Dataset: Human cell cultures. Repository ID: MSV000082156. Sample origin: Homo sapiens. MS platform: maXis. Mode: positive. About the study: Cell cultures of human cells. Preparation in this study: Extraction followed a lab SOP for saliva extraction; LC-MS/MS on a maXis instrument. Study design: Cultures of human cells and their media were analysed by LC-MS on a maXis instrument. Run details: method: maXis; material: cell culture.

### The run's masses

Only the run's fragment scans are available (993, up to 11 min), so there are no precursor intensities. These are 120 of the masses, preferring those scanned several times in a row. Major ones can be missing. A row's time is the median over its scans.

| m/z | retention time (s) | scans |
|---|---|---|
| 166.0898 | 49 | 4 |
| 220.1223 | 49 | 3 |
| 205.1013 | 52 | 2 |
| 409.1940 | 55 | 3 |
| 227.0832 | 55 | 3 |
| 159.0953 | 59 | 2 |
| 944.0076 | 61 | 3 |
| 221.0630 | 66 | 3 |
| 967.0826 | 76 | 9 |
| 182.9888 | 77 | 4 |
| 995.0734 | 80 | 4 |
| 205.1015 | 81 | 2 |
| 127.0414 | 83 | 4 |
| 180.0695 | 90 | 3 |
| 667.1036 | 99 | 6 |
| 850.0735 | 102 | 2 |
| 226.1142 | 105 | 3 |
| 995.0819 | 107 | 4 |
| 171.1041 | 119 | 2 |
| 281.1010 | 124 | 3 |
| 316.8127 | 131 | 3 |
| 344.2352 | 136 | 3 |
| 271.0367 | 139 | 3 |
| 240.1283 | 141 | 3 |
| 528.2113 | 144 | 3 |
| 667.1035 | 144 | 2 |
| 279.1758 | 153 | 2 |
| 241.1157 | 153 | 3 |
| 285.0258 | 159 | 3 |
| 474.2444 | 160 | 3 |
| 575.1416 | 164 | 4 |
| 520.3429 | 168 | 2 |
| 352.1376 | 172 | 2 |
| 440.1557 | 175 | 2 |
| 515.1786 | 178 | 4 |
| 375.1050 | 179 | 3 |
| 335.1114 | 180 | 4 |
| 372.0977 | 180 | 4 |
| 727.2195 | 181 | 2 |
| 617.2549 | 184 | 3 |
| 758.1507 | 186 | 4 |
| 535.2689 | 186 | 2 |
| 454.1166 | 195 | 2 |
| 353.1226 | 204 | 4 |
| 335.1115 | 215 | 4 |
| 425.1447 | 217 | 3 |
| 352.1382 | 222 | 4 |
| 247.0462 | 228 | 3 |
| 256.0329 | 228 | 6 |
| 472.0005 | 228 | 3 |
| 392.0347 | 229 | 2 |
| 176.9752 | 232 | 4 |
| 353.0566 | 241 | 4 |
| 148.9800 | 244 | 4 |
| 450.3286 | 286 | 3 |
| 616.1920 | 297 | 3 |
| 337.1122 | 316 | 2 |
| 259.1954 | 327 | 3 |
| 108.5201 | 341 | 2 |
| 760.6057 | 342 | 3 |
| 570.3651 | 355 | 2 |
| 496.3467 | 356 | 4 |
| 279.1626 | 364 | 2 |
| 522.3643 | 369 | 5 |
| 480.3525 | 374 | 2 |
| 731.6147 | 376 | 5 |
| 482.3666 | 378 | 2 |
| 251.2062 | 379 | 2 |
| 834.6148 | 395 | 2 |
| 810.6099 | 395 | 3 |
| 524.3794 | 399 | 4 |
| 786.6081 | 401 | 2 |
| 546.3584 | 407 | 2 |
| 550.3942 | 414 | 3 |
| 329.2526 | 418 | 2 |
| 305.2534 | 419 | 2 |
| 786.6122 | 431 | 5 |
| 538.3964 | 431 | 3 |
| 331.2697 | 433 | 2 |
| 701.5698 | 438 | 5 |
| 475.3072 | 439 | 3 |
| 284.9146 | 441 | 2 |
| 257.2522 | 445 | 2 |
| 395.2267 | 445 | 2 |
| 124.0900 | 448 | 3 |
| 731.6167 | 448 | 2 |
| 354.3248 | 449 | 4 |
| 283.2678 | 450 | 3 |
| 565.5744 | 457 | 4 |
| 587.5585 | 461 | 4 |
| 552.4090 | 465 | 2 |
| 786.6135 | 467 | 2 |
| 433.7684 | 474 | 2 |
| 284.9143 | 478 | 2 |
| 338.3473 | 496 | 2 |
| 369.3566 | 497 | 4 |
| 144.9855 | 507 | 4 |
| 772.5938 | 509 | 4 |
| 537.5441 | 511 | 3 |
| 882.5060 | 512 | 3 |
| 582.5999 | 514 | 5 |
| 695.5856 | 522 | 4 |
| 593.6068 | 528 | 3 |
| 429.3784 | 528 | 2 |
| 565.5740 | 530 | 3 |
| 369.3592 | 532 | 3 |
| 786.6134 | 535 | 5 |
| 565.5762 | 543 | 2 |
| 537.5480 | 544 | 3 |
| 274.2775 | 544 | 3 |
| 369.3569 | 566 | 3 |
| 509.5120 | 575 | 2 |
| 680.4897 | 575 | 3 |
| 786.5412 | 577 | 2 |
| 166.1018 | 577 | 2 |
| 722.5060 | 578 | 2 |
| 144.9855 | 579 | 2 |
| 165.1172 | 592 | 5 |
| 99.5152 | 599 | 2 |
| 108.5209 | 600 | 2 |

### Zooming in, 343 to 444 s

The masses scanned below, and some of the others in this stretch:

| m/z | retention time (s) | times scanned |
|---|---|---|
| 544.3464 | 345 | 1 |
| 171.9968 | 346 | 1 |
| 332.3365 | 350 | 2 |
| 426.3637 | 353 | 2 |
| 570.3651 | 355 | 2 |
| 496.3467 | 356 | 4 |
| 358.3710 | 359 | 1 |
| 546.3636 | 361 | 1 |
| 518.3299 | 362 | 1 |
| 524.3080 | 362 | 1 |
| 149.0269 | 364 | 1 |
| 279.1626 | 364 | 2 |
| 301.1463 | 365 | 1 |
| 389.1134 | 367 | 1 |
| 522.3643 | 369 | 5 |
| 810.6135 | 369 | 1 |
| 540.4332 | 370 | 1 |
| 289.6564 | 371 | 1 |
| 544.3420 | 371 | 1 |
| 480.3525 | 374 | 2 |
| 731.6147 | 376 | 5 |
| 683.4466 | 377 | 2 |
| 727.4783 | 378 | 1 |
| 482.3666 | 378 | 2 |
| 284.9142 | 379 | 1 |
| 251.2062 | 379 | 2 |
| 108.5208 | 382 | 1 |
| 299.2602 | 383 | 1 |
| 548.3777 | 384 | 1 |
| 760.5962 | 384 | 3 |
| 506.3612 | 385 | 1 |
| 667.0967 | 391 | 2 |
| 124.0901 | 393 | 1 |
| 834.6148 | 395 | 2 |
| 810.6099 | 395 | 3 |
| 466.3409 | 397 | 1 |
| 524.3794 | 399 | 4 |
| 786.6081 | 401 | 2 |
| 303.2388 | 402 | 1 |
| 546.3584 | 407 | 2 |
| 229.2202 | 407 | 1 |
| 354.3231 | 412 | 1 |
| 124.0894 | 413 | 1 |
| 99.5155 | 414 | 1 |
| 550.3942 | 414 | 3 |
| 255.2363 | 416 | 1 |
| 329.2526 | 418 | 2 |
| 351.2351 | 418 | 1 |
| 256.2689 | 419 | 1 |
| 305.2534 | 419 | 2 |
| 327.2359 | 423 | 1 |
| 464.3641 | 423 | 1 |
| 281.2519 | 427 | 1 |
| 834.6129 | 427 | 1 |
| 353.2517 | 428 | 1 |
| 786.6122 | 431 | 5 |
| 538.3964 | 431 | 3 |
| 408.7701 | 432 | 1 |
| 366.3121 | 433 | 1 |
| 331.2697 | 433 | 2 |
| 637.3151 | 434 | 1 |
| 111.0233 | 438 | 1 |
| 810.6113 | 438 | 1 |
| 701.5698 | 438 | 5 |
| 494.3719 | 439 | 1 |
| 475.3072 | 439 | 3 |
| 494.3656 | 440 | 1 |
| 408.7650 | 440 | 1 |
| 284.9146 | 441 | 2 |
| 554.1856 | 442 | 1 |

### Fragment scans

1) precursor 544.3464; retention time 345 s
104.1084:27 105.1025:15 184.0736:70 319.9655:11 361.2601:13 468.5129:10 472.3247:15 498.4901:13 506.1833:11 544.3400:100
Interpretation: Level 3: LPC 20:4 | C28H50NO7P | [M+H]+.
Fragment ions:
- 544.3400 = C28H51NO7P+ (precursor)
- 184.0736 = C5H15NO4P+
- 104.1084 = C5H14NO+

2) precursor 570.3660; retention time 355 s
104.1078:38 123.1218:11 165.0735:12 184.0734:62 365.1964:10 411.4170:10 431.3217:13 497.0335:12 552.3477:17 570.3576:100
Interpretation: Likely formula C30H52NO7P ([M+H]+, ion C30H53NO7P+). A better scan would help confirm this.
Fragment ions:
- 570.3576 = C30H53NO7P+ (precursor)
- 552.3477 = C30H51NO6P+ (H2O lost)
- 431.3217 = C27H43O4+ (C3H10NO3P lost)
- 184.0734 = C5H15NO4P+
- 104.1078 = C5H14NO+

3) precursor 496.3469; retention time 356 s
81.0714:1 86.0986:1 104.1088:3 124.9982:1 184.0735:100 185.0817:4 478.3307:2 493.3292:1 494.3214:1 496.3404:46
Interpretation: Ion formula C24H51NO7P+; adduct and structure open. Class: Glycerophospholipids.
Fragment ions:
- 496.3404 = C24H51NO7P+ (precursor)
- 184.0735 = C5H15NO4P+

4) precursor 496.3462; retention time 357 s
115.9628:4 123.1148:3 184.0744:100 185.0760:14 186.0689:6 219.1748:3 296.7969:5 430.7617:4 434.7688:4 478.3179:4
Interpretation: Level 3: LPC 16:0 | C24H50NO7P | [M+H]+.
Fragment ions:
- 184.0744 = C5H15NO4P+

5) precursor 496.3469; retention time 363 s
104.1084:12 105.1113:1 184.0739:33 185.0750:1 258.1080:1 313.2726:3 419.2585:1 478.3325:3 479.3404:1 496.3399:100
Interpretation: Ion formula C24H51NO7P+; adduct and structure open.
Fragment ions:
- 496.3399 = C24H51NO7P+ (precursor)
- 478.3325 = C24H49NO6P+ (H2O lost)
- 313.2726 = C19H37O3+ (C5H14NO4P lost)
- 184.0739 = C5H15NO4P+
- 104.1084 = C5H14NO+

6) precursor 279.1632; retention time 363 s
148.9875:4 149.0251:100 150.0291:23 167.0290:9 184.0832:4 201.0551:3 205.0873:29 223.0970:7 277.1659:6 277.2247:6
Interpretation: Likely formula C16H22O4 ([M+H]+, ion C16H23O4+). Class: Benzene and substituted derivatives.
Fragment ions:
- 223.0970 = C12H15O4+ (C4H8 lost)
- 205.0873 = C12H13O3+ (C4H10O lost)
- 149.0251 = C8H5O3+ (C8H18O lost)

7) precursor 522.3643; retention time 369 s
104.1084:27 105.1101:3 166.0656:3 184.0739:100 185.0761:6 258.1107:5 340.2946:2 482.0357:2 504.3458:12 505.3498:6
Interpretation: Ion formula C26H53NO7P+; adduct and structure open. Class: Glycerophospholipids.
Fragment ions:
- 504.3458 = C26H51NO6P+ (H2O lost)
- 184.0739 = C5H15NO4P+
- 104.1084 = C5H14NO+

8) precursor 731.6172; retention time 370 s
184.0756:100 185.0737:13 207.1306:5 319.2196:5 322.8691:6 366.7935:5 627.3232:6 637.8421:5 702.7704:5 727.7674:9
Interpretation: Ion formula C41H84N2O6P+; adduct and structure open. A better scan would help confirm this.

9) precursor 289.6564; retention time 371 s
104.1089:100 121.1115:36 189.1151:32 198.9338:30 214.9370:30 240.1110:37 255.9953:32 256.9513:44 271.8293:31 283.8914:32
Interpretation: No confident formula. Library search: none.

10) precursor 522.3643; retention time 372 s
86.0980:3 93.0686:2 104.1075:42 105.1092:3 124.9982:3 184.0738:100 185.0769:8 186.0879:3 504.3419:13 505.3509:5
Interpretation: Ion formula C26H53NO7P+; adduct and structure open. Class: Glycerophospholipids.
Fragment ions:
- 504.3419 = C26H51NO6P+ (H2O lost)
- 184.0738 = C5H15NO4P+
- 104.1075 = C5H14NO+

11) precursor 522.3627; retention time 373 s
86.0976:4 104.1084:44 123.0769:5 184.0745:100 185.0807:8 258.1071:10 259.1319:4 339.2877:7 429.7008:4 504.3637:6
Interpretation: Ion formula C26H53NO7P+; adduct and structure open.
Fragment ions:
- 339.2877 = C21H39O3+ (C5H14NO4P lost)
- 104.1084 = C5H14NO+
- 86.0976 = C5H12N+

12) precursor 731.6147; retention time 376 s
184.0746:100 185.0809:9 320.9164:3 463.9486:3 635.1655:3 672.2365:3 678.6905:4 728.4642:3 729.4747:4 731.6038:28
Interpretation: Lipid: SM 36:1;O2 (C41H83N2O6P, [M+H]+).

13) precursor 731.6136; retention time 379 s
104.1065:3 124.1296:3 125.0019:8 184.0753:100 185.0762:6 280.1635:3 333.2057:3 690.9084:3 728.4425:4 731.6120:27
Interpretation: Level 3: SM 36:1;O2 | C41H83N2O6P | [M+H]+.
Fragment ions:
- 731.6120 = C41H84N2O6P+ (precursor)
- 125.0019 = C2H6O4P+

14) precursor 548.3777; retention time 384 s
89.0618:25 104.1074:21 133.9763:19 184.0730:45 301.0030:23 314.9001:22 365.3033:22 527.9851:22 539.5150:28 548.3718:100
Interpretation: [M+H]+ of LPC 20:2, C28H54NO7P (rule-based lipid annotation).
Fragment ions:
- 548.3718 = C28H55NO7P+ (precursor)
- 365.3033 = C23H41O3+ (C5H14NO4P lost)
- 184.0730 = C5H15NO4P+
- 104.1074 = C5H14NO+

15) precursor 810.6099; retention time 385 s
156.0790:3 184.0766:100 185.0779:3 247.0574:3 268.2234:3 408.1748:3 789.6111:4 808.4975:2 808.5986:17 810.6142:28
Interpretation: [M+H]+ of PC 38:4, C46H84NO8P (rule-based lipid annotation).
Fragment ions:
- 184.0766 = C12H10NO+

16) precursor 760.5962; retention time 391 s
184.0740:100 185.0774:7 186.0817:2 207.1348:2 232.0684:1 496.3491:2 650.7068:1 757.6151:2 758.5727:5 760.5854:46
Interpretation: Likely formula C42H82NO8P ([M+H]+, ion C42H83NO8P+). Class: Glycerophospholipids.
Fragment ions:
- 760.5854 = C42H83NO8P+ (precursor)
- 184.0740 = C5H15NO4P+

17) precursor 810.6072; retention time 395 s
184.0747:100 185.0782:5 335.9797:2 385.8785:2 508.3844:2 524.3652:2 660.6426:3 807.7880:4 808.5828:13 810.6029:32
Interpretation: Fragments are those of a phosphatidylcholine. Mass fits PC 38:4, C46H84NO8P, as [M+H]+.

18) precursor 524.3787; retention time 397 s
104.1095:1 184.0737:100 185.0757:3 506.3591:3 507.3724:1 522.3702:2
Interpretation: Ion formula C26H55NO7P+; adduct and structure open. Class: Glycerophospholipids.
Fragment ions:
- 184.0737 = C5H15NO4P+

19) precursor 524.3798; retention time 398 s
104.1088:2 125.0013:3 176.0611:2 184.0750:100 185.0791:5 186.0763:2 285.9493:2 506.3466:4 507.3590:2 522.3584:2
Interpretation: Ion formula C26H55NO7P+; adduct and structure open. Class: Glycerophospholipids.

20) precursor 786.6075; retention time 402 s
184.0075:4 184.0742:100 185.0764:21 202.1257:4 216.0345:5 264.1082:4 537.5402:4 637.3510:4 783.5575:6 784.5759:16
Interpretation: PC 36:2, C44H84NO8P, [M+H]+; phosphatidylcholine by its class-specific fragments.
Fragment ions:
- 537.5402 = C39H69+
- 184.0742 = C5H15NO4P+

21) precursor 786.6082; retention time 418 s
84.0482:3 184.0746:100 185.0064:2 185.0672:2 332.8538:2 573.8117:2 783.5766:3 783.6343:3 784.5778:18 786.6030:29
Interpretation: Level 3: PC 36:2 | C44H84NO8P | [M+H]+. Sum composition; the individual chains are not resolved.

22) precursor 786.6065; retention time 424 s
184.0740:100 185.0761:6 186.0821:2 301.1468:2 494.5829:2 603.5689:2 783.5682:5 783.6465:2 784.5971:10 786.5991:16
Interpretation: phosphatidylcholine; PC 36:2; C44H84NO8P; [M+H]+. Sum composition; the individual chains are not resolved.
Fragment ions:
- 184.0740 = C5H15NO4P+

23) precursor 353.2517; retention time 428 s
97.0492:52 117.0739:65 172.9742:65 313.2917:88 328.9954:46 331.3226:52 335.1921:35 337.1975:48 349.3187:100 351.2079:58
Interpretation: Tentative composition C22H34NaO2+. Another ion of the same compound would help confirm this.

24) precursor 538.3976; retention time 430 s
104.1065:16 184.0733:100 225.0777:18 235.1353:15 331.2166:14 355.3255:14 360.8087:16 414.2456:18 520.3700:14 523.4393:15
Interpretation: By mass alone: 104.1065 C5H14NO+. Often a marker: 104.1065 (choline); isomers are possible. No confident formula. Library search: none.

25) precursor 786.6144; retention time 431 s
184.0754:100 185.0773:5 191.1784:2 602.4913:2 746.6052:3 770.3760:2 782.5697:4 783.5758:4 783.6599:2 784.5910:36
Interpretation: Ion formula C44H85NO8P+; adduct and structure open. Class: Glycerophospholipids. A better scan would help confirm this.

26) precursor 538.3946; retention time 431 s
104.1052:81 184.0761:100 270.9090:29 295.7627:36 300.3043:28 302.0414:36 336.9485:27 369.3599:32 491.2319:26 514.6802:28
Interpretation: Tentative composition C27H57NO7P+. A better scan would help confirm this.

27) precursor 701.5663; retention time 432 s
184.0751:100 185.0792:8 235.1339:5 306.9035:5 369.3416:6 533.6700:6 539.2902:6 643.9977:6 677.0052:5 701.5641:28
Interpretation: Lipid: SM 34:2;O2 (C39H77N2O6P, [M+H]+).
Fragment ions:
- 701.5641 = C39H78N2O6P+ (precursor)
- 235.1339 = C14H19O3+

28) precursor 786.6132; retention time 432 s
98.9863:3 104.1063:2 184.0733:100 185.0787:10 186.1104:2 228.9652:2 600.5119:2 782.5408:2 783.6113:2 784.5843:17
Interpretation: Ion formula C44H85NO8P+; adduct and structure open. A better scan would help confirm this.
Fragment ions:
- 184.0733 = C5H15NO4P+

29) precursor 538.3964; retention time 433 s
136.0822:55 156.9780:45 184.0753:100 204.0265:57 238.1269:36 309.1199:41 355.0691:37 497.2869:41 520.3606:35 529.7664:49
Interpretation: Tentative composition C27H57NO7P+. A better scan would help confirm this.

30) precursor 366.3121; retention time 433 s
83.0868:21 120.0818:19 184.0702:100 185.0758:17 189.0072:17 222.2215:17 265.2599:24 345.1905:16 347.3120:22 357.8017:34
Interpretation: By mass alone: 120.0818 C8H10N+, 83.0868 C6H11+. Often a marker: 120.0818 (phenylalanine immonium); isomers are possible. No confident formula. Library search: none.

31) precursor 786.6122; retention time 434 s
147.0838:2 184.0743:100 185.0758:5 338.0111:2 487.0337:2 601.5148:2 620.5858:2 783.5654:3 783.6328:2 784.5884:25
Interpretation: Ion formula C44H85NO8P+; adduct and structure open.
Fragment ions:
- 184.0743 = C5H15NO4P+

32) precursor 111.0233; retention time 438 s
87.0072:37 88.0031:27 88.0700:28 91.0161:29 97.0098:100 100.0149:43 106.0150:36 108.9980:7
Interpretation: Precursor loses HF to 91.0161. No confident formula. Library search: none.

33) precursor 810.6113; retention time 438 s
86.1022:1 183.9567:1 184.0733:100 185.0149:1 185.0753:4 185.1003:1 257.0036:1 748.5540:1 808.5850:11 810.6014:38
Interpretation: Likely formula C46H84NO8P ([M+H]+, ion C46H85NO8P+).
Fragment ions:
- 810.6014 = C46H85NO8P+ (precursor)
- 184.0733 = C5H15NO4P+

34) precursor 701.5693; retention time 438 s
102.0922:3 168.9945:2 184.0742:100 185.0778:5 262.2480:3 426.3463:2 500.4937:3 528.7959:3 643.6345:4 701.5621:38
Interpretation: A weak lead: SM 34:2;O2, C39H77N2O6P, [M+H]+.
Fragment ions:
- 701.5621 = C39H78N2O6P+ (precursor)
- 184.0742 = C5H15NO4P+

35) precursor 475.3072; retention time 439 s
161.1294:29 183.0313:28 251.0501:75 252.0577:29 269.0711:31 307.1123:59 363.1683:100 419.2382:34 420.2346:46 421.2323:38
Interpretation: Tentative composition C28H43O6+. Much of the strong signal is not assigned to this ion.

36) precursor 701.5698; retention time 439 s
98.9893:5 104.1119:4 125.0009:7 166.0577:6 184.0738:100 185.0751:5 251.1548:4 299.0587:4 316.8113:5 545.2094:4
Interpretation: Lipid SM 34:2;O2 (C39H77N2O6P, [M+H]+); chains and positions are not fixed.
Fragment ions:
- 184.0738 = C5H15NO4P+
- 125.0009 = C2H6O4P+

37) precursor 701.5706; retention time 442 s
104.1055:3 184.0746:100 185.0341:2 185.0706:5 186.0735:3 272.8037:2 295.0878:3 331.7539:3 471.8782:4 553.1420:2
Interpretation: A weak lead: SM 34:2;O2, C39H77N2O6P, [M+H]+. A better scan would help confirm this.

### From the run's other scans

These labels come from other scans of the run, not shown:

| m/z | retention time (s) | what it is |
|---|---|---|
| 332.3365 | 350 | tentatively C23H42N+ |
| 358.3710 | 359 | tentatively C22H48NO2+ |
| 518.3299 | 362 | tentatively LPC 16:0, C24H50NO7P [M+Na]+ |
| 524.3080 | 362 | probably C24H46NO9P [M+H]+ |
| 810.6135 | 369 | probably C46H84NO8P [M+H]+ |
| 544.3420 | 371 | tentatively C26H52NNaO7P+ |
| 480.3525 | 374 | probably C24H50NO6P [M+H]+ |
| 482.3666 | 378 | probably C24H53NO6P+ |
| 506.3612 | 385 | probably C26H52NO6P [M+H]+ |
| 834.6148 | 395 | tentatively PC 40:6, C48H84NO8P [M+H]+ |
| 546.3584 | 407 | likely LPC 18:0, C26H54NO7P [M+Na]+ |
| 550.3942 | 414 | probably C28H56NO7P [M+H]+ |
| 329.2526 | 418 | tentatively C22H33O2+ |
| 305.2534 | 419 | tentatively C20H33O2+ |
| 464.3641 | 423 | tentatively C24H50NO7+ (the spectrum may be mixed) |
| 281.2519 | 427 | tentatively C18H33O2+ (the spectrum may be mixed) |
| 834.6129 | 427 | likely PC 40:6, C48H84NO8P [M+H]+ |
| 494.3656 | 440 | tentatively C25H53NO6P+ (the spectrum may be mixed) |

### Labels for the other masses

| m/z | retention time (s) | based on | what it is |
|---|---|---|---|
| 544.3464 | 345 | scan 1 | LPC 20:4, C28H50NO7P [M+H]+ |
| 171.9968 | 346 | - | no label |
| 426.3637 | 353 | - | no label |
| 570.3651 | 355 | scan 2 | probably C30H52NO7P [M+H]+ |
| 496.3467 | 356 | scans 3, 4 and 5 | LPC 16:0, C24H50NO7P [M+H]+ |
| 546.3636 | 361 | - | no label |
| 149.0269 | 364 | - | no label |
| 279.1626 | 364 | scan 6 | probably C16H22O4 [M+H]+ |
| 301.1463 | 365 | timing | probably [M+Na]+ of the molecule that gives 279.1626 (C16H22O4) |
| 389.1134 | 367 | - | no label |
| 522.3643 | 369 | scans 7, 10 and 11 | C26H53NO7P+ |
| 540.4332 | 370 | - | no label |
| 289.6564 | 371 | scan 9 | no label |
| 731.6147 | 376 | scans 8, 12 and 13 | SM 36:1;O2, C41H83N2O6P [M+H]+ |
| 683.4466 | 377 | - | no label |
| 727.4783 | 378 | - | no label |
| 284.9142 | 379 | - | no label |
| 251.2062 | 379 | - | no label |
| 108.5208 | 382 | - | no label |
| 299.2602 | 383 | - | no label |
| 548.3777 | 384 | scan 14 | LPC 20:2, C28H54NO7P [M+H]+ |
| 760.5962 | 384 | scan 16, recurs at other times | probably C42H82NO8P [M+H]+ (perhaps background, or a peak's tail) |
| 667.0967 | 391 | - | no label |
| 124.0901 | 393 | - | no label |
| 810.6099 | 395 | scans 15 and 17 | PC 38:4, C46H84NO8P [M+H]+ |
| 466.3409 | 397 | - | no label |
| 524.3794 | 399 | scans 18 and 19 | C26H55NO7P+ |
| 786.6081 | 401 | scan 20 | PC 36:2, C44H84NO8P [M+H]+ |
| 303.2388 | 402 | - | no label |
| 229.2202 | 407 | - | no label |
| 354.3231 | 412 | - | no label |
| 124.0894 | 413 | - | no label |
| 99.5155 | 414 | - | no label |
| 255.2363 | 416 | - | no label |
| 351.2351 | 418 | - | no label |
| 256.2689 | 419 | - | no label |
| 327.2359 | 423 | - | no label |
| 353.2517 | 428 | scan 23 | tentatively C22H34NaO2+ |
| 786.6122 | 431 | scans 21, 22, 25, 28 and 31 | PC 36:2, C44H84NO8P [M+H]+ |
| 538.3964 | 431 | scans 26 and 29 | tentatively C27H57NO7P+ |
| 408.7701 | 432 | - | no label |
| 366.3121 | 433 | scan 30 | no label |
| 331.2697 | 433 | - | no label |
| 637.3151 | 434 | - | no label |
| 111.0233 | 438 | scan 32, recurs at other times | no label (perhaps background, or a peak's tail) |
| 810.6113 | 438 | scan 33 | probably C46H84NO8P [M+H]+ |
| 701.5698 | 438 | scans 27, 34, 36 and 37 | SM 34:2;O2, C39H77N2O6P [M+H]+ |
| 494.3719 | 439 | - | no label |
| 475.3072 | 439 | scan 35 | tentatively C28H43O6+ (the spectrum may be mixed) |
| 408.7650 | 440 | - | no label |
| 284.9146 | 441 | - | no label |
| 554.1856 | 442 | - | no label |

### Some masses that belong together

- At 364 s, 2 masses probably come from one molecule, C16H22O4: 279.1626 [M+H]+ and 301.1463 [M+Na]+.